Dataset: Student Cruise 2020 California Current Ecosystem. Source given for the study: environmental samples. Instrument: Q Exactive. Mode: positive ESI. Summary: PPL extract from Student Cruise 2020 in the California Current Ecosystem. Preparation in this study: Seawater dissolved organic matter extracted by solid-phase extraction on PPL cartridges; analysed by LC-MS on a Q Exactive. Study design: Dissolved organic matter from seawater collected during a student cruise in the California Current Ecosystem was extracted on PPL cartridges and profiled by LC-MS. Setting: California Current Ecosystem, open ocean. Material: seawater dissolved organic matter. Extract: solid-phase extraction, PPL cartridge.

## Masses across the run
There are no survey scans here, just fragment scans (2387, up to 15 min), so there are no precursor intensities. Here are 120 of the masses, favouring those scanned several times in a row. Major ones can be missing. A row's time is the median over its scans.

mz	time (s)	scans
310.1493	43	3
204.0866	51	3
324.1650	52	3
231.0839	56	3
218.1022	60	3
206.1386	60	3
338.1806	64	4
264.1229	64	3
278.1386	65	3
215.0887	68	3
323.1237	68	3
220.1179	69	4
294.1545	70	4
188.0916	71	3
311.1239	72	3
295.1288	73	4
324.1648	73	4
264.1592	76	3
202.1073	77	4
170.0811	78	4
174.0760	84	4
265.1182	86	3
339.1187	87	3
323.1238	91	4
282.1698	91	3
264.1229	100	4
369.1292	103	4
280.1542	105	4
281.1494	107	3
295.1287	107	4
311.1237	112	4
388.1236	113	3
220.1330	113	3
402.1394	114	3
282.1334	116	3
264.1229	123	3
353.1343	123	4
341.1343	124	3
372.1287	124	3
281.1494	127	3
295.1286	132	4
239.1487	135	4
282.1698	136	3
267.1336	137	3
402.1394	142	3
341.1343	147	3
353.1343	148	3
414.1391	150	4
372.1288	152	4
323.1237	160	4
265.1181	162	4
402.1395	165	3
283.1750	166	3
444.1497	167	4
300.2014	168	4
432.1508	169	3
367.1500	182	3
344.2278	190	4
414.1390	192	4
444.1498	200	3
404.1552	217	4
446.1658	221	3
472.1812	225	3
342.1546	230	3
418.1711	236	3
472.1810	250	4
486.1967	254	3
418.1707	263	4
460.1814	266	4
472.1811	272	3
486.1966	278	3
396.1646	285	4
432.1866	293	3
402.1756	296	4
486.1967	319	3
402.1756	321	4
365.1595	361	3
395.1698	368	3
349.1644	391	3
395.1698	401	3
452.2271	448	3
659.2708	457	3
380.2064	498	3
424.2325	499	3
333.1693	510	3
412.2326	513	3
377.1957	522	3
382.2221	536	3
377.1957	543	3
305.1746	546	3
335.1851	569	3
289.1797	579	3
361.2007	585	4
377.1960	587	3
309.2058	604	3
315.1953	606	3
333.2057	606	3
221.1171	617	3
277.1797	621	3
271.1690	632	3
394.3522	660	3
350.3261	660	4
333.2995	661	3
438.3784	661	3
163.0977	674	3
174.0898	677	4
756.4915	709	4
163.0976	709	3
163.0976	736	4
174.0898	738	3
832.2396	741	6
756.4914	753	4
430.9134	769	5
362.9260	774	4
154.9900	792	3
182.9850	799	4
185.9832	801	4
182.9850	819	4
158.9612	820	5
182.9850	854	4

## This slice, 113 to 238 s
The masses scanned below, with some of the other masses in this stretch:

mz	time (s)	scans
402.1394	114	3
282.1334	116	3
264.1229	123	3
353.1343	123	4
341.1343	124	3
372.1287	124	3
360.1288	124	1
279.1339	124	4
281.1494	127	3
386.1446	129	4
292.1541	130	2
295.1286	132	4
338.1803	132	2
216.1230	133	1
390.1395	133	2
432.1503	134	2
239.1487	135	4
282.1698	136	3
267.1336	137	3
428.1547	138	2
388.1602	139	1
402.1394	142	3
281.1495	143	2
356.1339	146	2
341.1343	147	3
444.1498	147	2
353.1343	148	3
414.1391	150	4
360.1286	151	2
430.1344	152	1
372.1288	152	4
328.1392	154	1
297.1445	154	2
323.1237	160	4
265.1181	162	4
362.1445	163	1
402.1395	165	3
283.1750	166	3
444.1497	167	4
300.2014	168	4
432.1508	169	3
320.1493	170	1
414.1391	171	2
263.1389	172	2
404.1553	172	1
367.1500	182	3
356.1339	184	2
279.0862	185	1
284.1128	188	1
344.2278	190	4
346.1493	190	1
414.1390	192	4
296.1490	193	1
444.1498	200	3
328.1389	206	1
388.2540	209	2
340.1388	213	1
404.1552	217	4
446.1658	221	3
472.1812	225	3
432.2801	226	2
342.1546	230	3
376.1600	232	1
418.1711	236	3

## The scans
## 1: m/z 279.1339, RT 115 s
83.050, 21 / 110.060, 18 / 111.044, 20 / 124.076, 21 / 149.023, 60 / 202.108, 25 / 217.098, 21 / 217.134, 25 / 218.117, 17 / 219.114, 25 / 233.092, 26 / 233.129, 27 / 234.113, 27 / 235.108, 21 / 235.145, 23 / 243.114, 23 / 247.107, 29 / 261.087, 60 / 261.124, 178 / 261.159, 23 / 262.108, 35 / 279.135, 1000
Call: The ion is C14H19N2O4+. (p = 0.91).
Assigned peaks:
- 83.050 C5H7O+
- 110.060 C6H8NO+
- 111.044 C6H7O2+
- 124.076 C7H10NO+
- 149.023 C8H5O3+
- 202.108 C9H16NO4+ loss of C5H3N
- 217.098 C12H13N2O2+ loss of C2H6O2
- 217.134 C13H17N2O+ loss of CH2O3
- 218.117 C13H16NO2+ loss of CH3NO2
- 219.114 C12H15N2O2+ loss of C2H4O2
- 233.092 C12H13N2O3+ loss of C2H6O
- 233.129 C13H17N2O2+ loss of CH2O2
- 234.113 C13H16NO3+ loss of CH3NO
- 235.108 C12H15N2O3+ loss of C2H4O
- 235.145 C13H19N2O2+ loss of CO2
- 243.114 C14H15N2O2+ loss of 2 H2O
- 261.124 C14H17N2O3+ loss of H2O
- 262.108 C14H16NO4+ loss of NH3
- 279.135 precursor

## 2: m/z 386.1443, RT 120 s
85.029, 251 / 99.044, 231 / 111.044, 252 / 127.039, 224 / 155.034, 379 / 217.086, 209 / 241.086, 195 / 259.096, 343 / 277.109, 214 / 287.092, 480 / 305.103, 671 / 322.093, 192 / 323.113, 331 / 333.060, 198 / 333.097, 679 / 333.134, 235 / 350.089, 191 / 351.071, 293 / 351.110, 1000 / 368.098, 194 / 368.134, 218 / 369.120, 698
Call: The ion is C17H24NO9+. (p = 1.00).
Assigned peaks:
- 85.029 C4H5O2+
- 99.044 C5H7O2+
- 111.044 C6H7O2+
- 127.039 C6H7O3+
- 155.034 C7H7O4+
- 217.086 C13H13O3+
- 241.086 C15H13O3+
- 259.096 C15H15O4+
- 277.109 C15H17O5+
- 287.092 C16H15O5+
- 305.103 C16H17O6+
- 322.093 C15H16NO7+
- 323.113 C16H19O7+ loss of CH5NO2
- 333.097 C17H17O7+ loss of 2 H2O + NH3
- 351.110 C17H19O8+ loss of H2O + NH3
- 368.134 C17H22NO8+ loss of H2O
- 369.120 C17H21O9+ loss of NH3

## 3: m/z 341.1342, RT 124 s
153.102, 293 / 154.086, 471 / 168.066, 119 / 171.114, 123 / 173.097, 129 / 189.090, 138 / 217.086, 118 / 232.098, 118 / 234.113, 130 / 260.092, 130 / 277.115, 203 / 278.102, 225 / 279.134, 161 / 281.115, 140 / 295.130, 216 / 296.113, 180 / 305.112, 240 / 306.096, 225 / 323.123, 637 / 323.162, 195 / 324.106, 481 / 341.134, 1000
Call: The ion is C15H21N2O7+. (p = 1.00).
Assigned peaks:
- 153.102 C8H13N2O+
- 154.086 C8H12NO2+
- 168.066 C8H10NO3+
- 217.086 C13H13O3+
- 232.098 C13H14NO3+
- 234.113 C13H16NO3+
- 260.092 C14H14NO4+
- 278.102 C14H16NO5+ loss of CH5NO2
- 279.134 C14H19N2O4+ loss of CH2O3
- 281.115 C13H17N2O5+ loss of C2H4O2
- 295.130 C14H19N2O5+ loss of CH2O2
- 296.113 C14H18NO6+ loss of CH3NO
- 323.123 C15H19N2O6+ loss of H2O
- 341.134 precursor

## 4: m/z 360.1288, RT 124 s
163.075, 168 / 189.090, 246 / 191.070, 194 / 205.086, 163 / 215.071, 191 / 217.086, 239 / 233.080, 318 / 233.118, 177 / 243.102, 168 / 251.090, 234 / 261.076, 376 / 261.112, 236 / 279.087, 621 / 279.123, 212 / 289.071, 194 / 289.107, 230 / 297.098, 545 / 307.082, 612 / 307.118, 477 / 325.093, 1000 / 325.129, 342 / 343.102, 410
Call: Ion C15H22NO9+, likely [M+NH4]+ of C15H18O9; structure open. (p = 0.98).
Assigned peaks:
- 163.075 C10H11O2+
- 189.090 C12H13O2+
- 191.070 C11H11O3+
- 205.086 C12H13O3+
- 215.071 C13H11O3+
- 217.086 C13H13O3+
- 233.080 C13H13O4+
- 233.118 C14H17O3+
- 261.076 C14H13O5+
- 279.087 C14H15O6+
- 289.071 C15H13O6+
- 297.098 C14H17O7+ loss of CH5NO2
- 307.082 C15H15O7+ loss of 2 H2O + NH3
- 325.093 C15H17O8+ loss of H2O + NH3
- 343.102 C15H19O9+ loss of NH3

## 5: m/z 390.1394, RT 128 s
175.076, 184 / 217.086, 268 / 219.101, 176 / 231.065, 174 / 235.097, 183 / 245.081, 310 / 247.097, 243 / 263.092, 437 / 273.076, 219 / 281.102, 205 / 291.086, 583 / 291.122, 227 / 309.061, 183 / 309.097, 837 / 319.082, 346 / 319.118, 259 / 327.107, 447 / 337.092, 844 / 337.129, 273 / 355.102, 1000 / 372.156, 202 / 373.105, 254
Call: Ion C16H24NO10+, likely [M+NH4]+ of C16H20O10; structure open. (p = 0.98).
Assigned peaks:
- 175.076 C11H11O2+
- 217.086 C13H13O3+
- 219.101 C13H15O3+
- 231.065 C13H11O4+
- 235.097 C13H15O4+
- 245.081 C14H13O4+
- 247.097 C14H15O4+
- 263.092 C14H15O5+
- 273.076 C15H13O5+
- 281.102 C14H17O6+
- 291.086 C15H15O6+
- 309.061 C14H13O8+
- 309.097 C15H17O7+
- 319.082 C16H15O7+
- 327.107 C15H19O8+ loss of CH5NO2
- 337.092 C16H17O8+ loss of 2 H2O + NH3
- 355.102 C16H19O9+ loss of H2O + NH3

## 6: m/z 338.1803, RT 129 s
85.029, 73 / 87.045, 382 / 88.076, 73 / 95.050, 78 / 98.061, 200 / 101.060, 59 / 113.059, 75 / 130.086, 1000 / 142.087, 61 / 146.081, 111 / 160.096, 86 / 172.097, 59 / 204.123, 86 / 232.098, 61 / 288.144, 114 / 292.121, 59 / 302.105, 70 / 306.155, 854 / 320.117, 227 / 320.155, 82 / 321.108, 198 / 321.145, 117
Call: Ion C14H28NO8+, likely [M+H]+ of C14H27NO8; structure open. (p = 0.95).
Assigned peaks:
- 85.029 C4H5O2+
- 87.045 C4H7O2+
- 88.076 C4H10NO+
- 95.050 C6H7O+
- 98.061 C5H8NO+
- 101.060 C5H9O2+
- 113.059 C6H9O2+
- 130.086 C6H12NO2+
- 142.087 C7H12NO2+
- 146.081 C6H12NO3+
- 160.096 C7H14NO3+
- 172.097 C8H14NO3+
- 204.123 C9H18NO4+
- 288.144 C13H22NO6+
- 306.155 C13H24NO7+ loss of CH4O

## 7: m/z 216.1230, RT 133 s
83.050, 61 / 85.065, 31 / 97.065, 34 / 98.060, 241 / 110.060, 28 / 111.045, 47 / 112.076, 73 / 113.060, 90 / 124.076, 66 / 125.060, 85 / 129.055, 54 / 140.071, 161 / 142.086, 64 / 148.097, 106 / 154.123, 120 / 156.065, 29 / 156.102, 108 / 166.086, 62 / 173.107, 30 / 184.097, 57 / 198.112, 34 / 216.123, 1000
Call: The ion is C10H18NO4+. (p = 1.00).
Assigned peaks:
- 83.050 C5H7O+
- 85.065 C5H9O+
- 97.065 C6H9O+
- 98.060 C5H8NO+
- 110.060 C6H8NO+
- 111.045 C6H7O2+
- 112.076 C6H10NO+
- 113.060 C6H9O2+
- 124.076 C7H10NO+ loss of C3H8O3
- 125.060 C7H9O2+ loss of C3H9NO2
- 129.055 C6H9O3+ loss of C4H9NO
- 140.071 C7H10NO2+ loss of C3H8O2
- 142.086 C7H12NO2+ loss of C3H6O2
- 148.097 C6H14NO3+ loss of C4H4O
- 154.123 C9H16NO+ loss of CH2O3
- 156.065 C7H10NO3+ loss of C3H8O
- 156.102 C8H14NO2+ loss of C2H4O2
- 166.086 C9H12NO2+
- 184.097 C9H14NO3+ loss of CH4O
- 198.112 C10H16NO3+ loss of H2O
- 216.123 precursor

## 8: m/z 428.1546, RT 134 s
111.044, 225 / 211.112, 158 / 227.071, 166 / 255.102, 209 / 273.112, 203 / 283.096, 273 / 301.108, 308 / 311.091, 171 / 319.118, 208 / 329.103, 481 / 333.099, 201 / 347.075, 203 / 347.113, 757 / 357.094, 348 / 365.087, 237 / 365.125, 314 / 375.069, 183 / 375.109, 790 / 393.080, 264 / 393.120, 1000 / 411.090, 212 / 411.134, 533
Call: Ion C19H26NO10+, likely [M+NH4]+ of C19H22O10; structure open. (p = 0.96).
Assigned peaks:
- 111.044 C6H7O2+
- 211.112 C15H15O+
- 227.071 C14H11O3+
- 255.102 C16H15O3+
- 273.112 C16H17O4+
- 283.096 C17H15O4+
- 301.108 C17H17O5+
- 311.091 C18H15O5+
- 319.118 C17H19O6+
- 329.103 C18H17O6+
- 347.113 C18H19O7+
- 365.087 C17H17O9+
- 365.125 C18H21O8+ loss of CH5NO2
- 375.109 C19H19O8+ loss of 2 H2O + NH3
- 393.120 C19H21O9+ loss of H2O + NH3

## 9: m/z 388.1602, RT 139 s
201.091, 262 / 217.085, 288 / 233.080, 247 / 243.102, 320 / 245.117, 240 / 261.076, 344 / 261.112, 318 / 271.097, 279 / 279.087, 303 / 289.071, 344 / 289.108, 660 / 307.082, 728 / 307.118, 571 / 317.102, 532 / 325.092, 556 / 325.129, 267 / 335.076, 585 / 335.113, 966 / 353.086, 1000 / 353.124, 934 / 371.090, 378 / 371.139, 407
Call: Ion C17H26NO9+, likely [M+NH4]+ of C17H22O9; structure open. (p = 0.98).
Assigned peaks:
- 201.091 C13H13O2+
- 243.102 C15H15O3+
- 261.076 C14H13O5+
- 261.112 C15H17O4+
- 271.097 C16H15O4+
- 279.087 C14H15O6+
- 289.071 C15H13O6+
- 289.108 C16H17O5+
- 307.082 C15H15O7+
- 307.118 C16H19O6+
- 317.102 C17H17O6+
- 325.092 C15H17O8+
- 325.129 C16H21O7+ loss of CH5NO2
- 335.113 C17H19O7+ loss of 2 H2O + NH3
- 353.124 C17H21O8+ loss of H2O + NH3

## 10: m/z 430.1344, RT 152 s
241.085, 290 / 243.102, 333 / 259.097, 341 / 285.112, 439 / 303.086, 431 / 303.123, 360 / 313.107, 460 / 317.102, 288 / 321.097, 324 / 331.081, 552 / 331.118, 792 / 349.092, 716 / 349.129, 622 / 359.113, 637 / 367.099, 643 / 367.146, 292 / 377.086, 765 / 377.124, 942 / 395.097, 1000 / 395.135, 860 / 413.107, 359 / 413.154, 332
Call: Ion C18H24NO11+, likely [M+NH4]+ of C18H20O11; structure open. (p = 0.95).
Assigned peaks:
- 243.102 C15H15O3+
- 259.097 C15H15O4+
- 285.112 C17H17O4+
- 303.086 C16H15O6+
- 303.123 C17H19O5+
- 317.102 C17H17O6+
- 321.097 C16H17O7+
- 331.081 C17H15O7+
- 349.092 C17H17O8+
- 395.097 C18H19O10+ loss of H2O + NH3

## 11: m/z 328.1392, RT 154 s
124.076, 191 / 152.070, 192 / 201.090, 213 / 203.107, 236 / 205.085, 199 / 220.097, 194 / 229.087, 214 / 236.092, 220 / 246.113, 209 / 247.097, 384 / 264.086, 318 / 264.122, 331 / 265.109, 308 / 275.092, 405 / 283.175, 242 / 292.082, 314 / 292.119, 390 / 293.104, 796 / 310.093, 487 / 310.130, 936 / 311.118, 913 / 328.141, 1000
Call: The ion is C15H22NO7+. (p = 0.99).
Assigned peaks:
- 152.070 C8H10NO2+
- 203.107 C13H15O2+
- 205.085 C12H13O3+
- 220.097 C12H14NO3+
- 229.087 C14H13O3+
- 236.092 C12H14NO4+ loss of C3H8O3
- 246.113 C14H16NO3+
- 247.097 C14H15O4+
- 275.092 C15H15O5+ loss of 2 H2O + NH3
- 292.119 C15H18NO5+ loss of 2 H2O
- 310.130 C15H20NO6+ loss of H2O
- 328.141 precursor

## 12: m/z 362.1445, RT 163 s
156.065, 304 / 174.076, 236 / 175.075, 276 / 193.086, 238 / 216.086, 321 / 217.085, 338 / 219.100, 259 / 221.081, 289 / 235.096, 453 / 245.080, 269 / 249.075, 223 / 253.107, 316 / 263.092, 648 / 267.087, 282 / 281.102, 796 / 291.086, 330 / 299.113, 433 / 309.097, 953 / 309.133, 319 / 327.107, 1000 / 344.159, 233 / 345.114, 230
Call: The ion is C15H24NO9+. (p = 0.99).
Assigned peaks:
- 156.065 C7H10NO3+
- 174.076 C7H12NO4+
- 175.075 C11H11O2+
- 193.086 C11H13O3+
- 221.081 C12H13O4+
- 253.107 C13H17O5+
- 263.092 C14H15O5+
- 267.087 C13H15O6+
- 281.102 C14H17O6+
- 291.086 C15H15O6+
- 299.113 C14H19O7+ loss of CH5NO2
- 309.097 C15H17O7+ loss of 2 H2O + NH3
- 327.107 C15H19O8+ loss of H2O + NH3

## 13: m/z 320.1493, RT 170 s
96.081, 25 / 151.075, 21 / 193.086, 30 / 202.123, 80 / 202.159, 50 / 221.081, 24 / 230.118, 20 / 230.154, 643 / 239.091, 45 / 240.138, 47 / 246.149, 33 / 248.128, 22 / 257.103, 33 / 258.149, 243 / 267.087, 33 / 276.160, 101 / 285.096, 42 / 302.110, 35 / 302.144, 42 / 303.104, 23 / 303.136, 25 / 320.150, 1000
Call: Ion C17H22NO5+, likely [M+H]+ of C17H21NO5; structure open. (p = 0.87).
Assigned peaks:
- 193.086 C11H13O3+
- 202.123 C13H16NO+
- 202.159 C14H20N+
- 230.154 C15H20NO+ loss of C2H2O4
- 239.091 C12H15O5+ loss of C5H7N
- 240.138 C16H18NO+ loss of CH4O4
- 246.149 C15H20NO2+ loss of C2H2O3
- 258.149 C16H20NO2+ loss of CH2O3
- 276.160 C16H22NO3+ loss of CO2
- 320.150 precursor

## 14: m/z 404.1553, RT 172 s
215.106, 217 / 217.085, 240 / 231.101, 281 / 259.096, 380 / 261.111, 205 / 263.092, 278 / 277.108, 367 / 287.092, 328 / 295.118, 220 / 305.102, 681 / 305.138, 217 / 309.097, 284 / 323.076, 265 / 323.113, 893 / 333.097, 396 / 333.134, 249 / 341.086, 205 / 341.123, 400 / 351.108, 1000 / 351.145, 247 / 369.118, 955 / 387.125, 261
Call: Ion C17H26NO10+, likely [M+NH4]+ of C17H22O10; structure open. (p = 0.98).
Assigned peaks:
- 215.106 C14H15O2+
- 231.101 C14H15O3+
- 259.096 C15H15O4+
- 263.092 C14H15O5+
- 277.108 C15H17O5+
- 287.092 C16H15O5+
- 295.118 C15H19O6+
- 305.102 C16H17O6+
- 309.097 C15H17O7+
- 323.076 C15H15O8+
- 323.113 C16H19O7+
- 333.097 C17H17O7+
- 341.123 C16H21O8+ loss of CH5NO2
- 351.108 C17H19O8+ loss of 2 H2O + NH3
- 369.118 C17H21O9+ loss of H2O + NH3

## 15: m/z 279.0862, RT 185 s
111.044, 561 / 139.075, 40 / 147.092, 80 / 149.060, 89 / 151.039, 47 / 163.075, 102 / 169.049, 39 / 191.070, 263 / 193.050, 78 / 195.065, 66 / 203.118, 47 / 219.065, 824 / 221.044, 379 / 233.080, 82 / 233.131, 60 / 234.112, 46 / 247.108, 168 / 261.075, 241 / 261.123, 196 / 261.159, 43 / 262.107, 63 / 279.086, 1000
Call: The ion is C14H15O6+. (p = 1.00).
Assigned peaks:
- 111.044 C6H7O2+
- 139.075 C8H11O2+
- 149.060 C9H9O2+
- 151.039 C8H7O3+
- 163.075 C10H11O2+
- 169.049 C8H9O4+
- 191.070 C11H11O3+ loss of C3H4O3
- 193.050 C10H9O4+ loss of C4H6O2
- 195.065 C10H11O4+ loss of C4H4O2
- 219.065 C12H11O4+ loss of C2H4O2
- 221.044 C11H9O5+ loss of C3H6O
- 279.086 precursor

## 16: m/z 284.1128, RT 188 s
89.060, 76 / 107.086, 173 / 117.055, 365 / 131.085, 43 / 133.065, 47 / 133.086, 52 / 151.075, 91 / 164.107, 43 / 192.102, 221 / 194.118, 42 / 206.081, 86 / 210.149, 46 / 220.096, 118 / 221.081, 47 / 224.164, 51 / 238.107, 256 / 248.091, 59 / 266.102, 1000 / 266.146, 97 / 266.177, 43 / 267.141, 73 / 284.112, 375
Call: Ion C13H18NO6+, likely [M+H]+ of C13H17NO6; structure open. (p = 0.95).
Assigned peaks:
- 89.060 C4H9O2+
- 107.086 C8H11+
- 117.055 C5H9O3+
- 131.085 C10H11+
- 133.065 C9H9O+
- 133.086 C6H13O3+
- 151.075 C9H11O2+
- 164.107 C10H14NO+
- 192.102 C11H14NO2+ loss of C2H4O4
- 194.118 C11H16NO2+ loss of C2H2O4
- 206.081 C11H12NO3+ loss of C2H6O3
- 220.096 C12H14NO3+ loss of CH2O2 + H2O
- 221.081 C12H13O4+ loss of CH5NO2
- 238.107 C12H16NO4+ loss of CH2O2
- 266.102 C13H16NO5+ loss of H2O
- 284.112 precursor

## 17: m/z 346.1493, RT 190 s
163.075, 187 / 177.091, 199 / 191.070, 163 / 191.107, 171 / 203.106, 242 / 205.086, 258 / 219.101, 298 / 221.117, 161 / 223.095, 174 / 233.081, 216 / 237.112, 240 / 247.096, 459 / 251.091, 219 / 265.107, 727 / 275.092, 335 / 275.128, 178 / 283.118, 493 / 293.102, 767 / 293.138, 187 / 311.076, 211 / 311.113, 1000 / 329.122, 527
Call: Ion C15H24NO8+, likely [M+NH4]+ of C15H20O8; structure open. (p = 0.97).
Assigned peaks:
- 163.075 C10H11O2+
- 177.091 C11H13O2+
- 191.107 C12H15O2+
- 203.106 C13H15O2+
- 205.086 C12H13O3+
- 219.101 C13H15O3+
- 221.117 C13H17O3+
- 233.081 C13H13O4+
- 251.091 C13H15O5+
- 265.107 C14H17O5+
- 275.092 C15H15O5+
- 283.118 C14H19O6+ loss of CH5NO2
- 293.102 C15H17O6+ loss of 2 H2O + NH3
- 311.113 C15H19O7+ loss of H2O + NH3

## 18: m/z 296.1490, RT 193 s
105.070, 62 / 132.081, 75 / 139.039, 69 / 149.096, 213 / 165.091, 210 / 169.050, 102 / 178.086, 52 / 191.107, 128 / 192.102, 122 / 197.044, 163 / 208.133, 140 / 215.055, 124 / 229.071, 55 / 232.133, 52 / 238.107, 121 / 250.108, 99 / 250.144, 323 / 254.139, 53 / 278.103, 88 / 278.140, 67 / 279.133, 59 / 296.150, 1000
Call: Ion C15H22NO5+, likely [M+H]+ of C15H21NO5; structure open. (p = 0.87).
Assigned peaks:
- 105.070 C8H9+
- 132.081 C9H10N+
- 139.039 C7H7O3+
- 149.096 C10H13O+
- 165.091 C10H13O2+
- 169.050 C8H9O4+
- 178.086 C10H12NO2+
- 191.107 C12H15O2+
- 192.102 C11H14NO2+
- 197.044 C9H9O5+ loss of C6H13N
- 208.133 C12H18NO2+ loss of C3H4O3
- 232.133 C14H18NO2+ loss of CH2O2 + H2O
- 238.107 C12H16NO4+ loss of C3H6O
- 250.108 C13H16NO4+ loss of C2H6O
- 250.144 C14H20NO3+ loss of CH2O2
- 254.139 C13H20NO4+ loss of C2H2O
- 278.140 C15H20NO4+ loss of H2O
- 296.150 precursor

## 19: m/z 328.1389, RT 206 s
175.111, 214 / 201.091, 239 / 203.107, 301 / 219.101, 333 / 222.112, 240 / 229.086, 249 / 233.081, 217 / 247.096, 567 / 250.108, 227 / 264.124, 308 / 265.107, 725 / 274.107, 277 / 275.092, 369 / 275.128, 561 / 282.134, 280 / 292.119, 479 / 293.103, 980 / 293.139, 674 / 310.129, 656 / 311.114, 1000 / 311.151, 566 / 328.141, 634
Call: The ion is C15H22NO7+. (p = 1.00).
Assigned peaks:
- 175.111 C12H15O+
- 201.091 C13H13O2+
- 203.107 C13H15O2+
- 219.101 C13H15O3+
- 229.086 C14H13O3+
- 233.081 C13H13O4+
- 247.096 C14H15O4+
- 250.108 C13H16NO4+ loss of C2H6O3
- 264.124 C14H18NO4+ loss of CH2O2 + H2O
- 265.107 C14H17O5+ loss of CH5NO2
- 274.107 C15H16NO4+ loss of 3 H2O
- 275.092 C15H15O5+ loss of 2 H2O + NH3
- 282.134 C14H20NO5+ loss of CH2O2
- 292.119 C15H18NO5+ loss of 2 H2O
- 293.103 C15H17O6+ loss of H2O + NH3
- 310.129 C15H20NO6+ loss of H2O
- 311.114 C15H19O7+ loss of NH3
- 328.141 precursor

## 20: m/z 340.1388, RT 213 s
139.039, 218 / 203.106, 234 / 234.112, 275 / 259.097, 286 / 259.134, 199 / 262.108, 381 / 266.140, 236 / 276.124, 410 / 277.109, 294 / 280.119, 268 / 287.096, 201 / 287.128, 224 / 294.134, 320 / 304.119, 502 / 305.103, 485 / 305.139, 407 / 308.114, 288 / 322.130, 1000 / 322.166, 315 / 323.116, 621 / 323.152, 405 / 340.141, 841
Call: The ion is C16H22NO7+. (p = 1.00).
Assigned peaks:
- 139.039 C7H7O3+
- 203.106 C13H15O2+
- 259.097 C15H15O4+
- 262.108 C14H16NO4+ loss of C2H6O3
- 266.140 C14H20NO4+ loss of C2H2O3
- 276.124 C15H18NO4+ loss of CH2O2 + H2O
- 280.119 C14H18NO5+ loss of C2H4O2
- 294.134 C15H20NO5+ loss of CH2O2
- 304.119 C16H18NO5+ loss of 2 H2O
- 305.103 C16H17O6+ loss of H2O + NH3
- 308.114 C15H18NO6+ loss of CH4O
- 322.130 C16H20NO6+ loss of H2O
- 340.141 precursor

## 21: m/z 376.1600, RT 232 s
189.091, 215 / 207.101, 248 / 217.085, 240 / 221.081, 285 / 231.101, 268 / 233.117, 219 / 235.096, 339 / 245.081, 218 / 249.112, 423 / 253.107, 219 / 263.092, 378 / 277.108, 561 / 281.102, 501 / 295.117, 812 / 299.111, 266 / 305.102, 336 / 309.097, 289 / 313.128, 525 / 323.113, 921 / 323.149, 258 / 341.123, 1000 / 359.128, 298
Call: Ion C16H26NO9+, likely [M+NH4]+ of C16H22O9; structure open. (p = 0.99).
Assigned peaks:
- 189.091 C12H13O2+
- 207.101 C12H15O3+
- 231.101 C14H15O3+
- 233.117 C14H17O3+
- 235.096 C13H15O4+
- 245.081 C14H13O4+
- 249.112 C14H17O4+
- 253.107 C13H17O5+
- 263.092 C14H15O5+
- 277.108 C15H17O5+
- 281.102 C14H17O6+
- 295.117 C15H19O6+
- 305.102 C16H17O6+
- 309.097 C15H17O7+
- 313.128 C15H21O7+ loss of CH5NO2
- 323.113 C16H19O7+ loss of 2 H2O + NH3
- 341.123 C16H21O8+ loss of H2O + NH3

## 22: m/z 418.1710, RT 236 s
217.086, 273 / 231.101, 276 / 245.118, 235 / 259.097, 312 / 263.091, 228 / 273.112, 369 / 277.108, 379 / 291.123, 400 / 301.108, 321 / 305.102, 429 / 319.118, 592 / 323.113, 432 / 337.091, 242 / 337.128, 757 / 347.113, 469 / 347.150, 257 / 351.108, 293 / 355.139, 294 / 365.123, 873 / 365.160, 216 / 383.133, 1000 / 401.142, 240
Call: Ion C18H28NO10+, likely [M+NH4]+ of C18H24O10; structure open. (p = 0.94).
Assigned peaks:
- 217.086 C13H13O3+
- 245.118 C15H17O3+
- 259.097 C15H15O4+
- 273.112 C16H17O4+
- 277.108 C15H17O5+
- 291.123 C16H19O5+
- 301.108 C17H17O5+
- 305.102 C16H17O6+
- 319.118 C17H19O6+
- 323.113 C16H19O7+
- 337.128 C17H21O7+
- 347.113 C18H19O7+
- 351.108 C17H19O8+
- 355.139 C17H23O8+ loss of CH5NO2
- 365.123 C18H21O8+ loss of 2 H2O + NH3
- 383.133 C18H23O9+ loss of H2O + NH3

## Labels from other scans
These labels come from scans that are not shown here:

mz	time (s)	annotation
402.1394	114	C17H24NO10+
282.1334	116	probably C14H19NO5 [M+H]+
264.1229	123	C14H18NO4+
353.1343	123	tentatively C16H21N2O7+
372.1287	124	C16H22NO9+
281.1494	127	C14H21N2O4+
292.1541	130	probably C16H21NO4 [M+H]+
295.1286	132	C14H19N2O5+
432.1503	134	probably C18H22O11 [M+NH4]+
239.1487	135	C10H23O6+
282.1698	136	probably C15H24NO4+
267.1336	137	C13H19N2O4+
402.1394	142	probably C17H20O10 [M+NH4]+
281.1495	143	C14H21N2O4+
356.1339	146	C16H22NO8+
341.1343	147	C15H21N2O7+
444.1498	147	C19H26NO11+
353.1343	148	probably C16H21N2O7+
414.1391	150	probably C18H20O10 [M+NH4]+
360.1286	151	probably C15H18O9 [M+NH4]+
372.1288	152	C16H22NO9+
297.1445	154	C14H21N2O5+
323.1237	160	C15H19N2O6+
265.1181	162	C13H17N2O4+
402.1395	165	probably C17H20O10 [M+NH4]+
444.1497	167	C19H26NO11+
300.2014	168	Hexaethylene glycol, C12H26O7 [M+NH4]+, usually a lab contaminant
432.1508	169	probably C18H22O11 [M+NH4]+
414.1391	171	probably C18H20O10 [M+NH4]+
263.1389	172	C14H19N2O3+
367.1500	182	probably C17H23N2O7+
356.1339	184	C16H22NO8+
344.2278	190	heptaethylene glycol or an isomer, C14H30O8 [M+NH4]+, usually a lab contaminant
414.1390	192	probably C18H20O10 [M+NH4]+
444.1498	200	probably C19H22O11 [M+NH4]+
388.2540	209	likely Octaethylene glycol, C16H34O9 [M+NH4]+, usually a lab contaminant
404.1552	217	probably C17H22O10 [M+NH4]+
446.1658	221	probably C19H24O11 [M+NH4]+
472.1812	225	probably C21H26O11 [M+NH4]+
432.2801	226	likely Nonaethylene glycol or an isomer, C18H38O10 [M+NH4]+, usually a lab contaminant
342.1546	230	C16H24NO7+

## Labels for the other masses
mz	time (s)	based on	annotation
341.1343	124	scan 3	C15H21N2O7+
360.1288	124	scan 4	probably C15H18O9 [M+NH4]+
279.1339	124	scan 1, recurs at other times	C14H19N2O4+ (perhaps background, or a peak's tail)
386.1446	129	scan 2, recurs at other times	C17H24NO9+ (perhaps background, or a peak's tail)
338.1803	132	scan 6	probably C14H27NO8 [M+H]+
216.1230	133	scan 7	C10H18NO4+
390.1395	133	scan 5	probably C16H20O10 [M+NH4]+
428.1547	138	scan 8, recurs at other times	probably C19H22O10 [M+NH4]+ (perhaps background, or a peak's tail)
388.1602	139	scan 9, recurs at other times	probably C17H22O9 [M+NH4]+ (perhaps background, or a peak's tail)
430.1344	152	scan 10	probably C18H20O11 [M+NH4]+
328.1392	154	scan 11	C15H22NO7+
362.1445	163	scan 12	C15H24NO9+
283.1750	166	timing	probably [M+H]+ of the molecule that gives 300.2014 (Hexaethylene glycol), usually a lab contaminant
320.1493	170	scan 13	probably C17H21NO5 [M+H]+
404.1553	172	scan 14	probably C17H22O10 [M+NH4]+
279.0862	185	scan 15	C14H15O6+
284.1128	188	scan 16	probably C13H17NO6 [M+H]+
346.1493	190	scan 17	probably C15H20O8 [M+NH4]+
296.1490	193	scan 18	probably C15H21NO5 [M+H]+
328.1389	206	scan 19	C15H22NO7+
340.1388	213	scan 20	C16H22NO7+
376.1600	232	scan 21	probably C16H22O9 [M+NH4]+
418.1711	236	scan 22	probably C18H24O10 [M+NH4]+

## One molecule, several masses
- At 168 s, 2 masses probably come from one molecule, Hexaethylene glycol (C12H26O7), usually a lab contaminant: 300.2014 [M+NH4]+ and 283.1750 [M+H]+.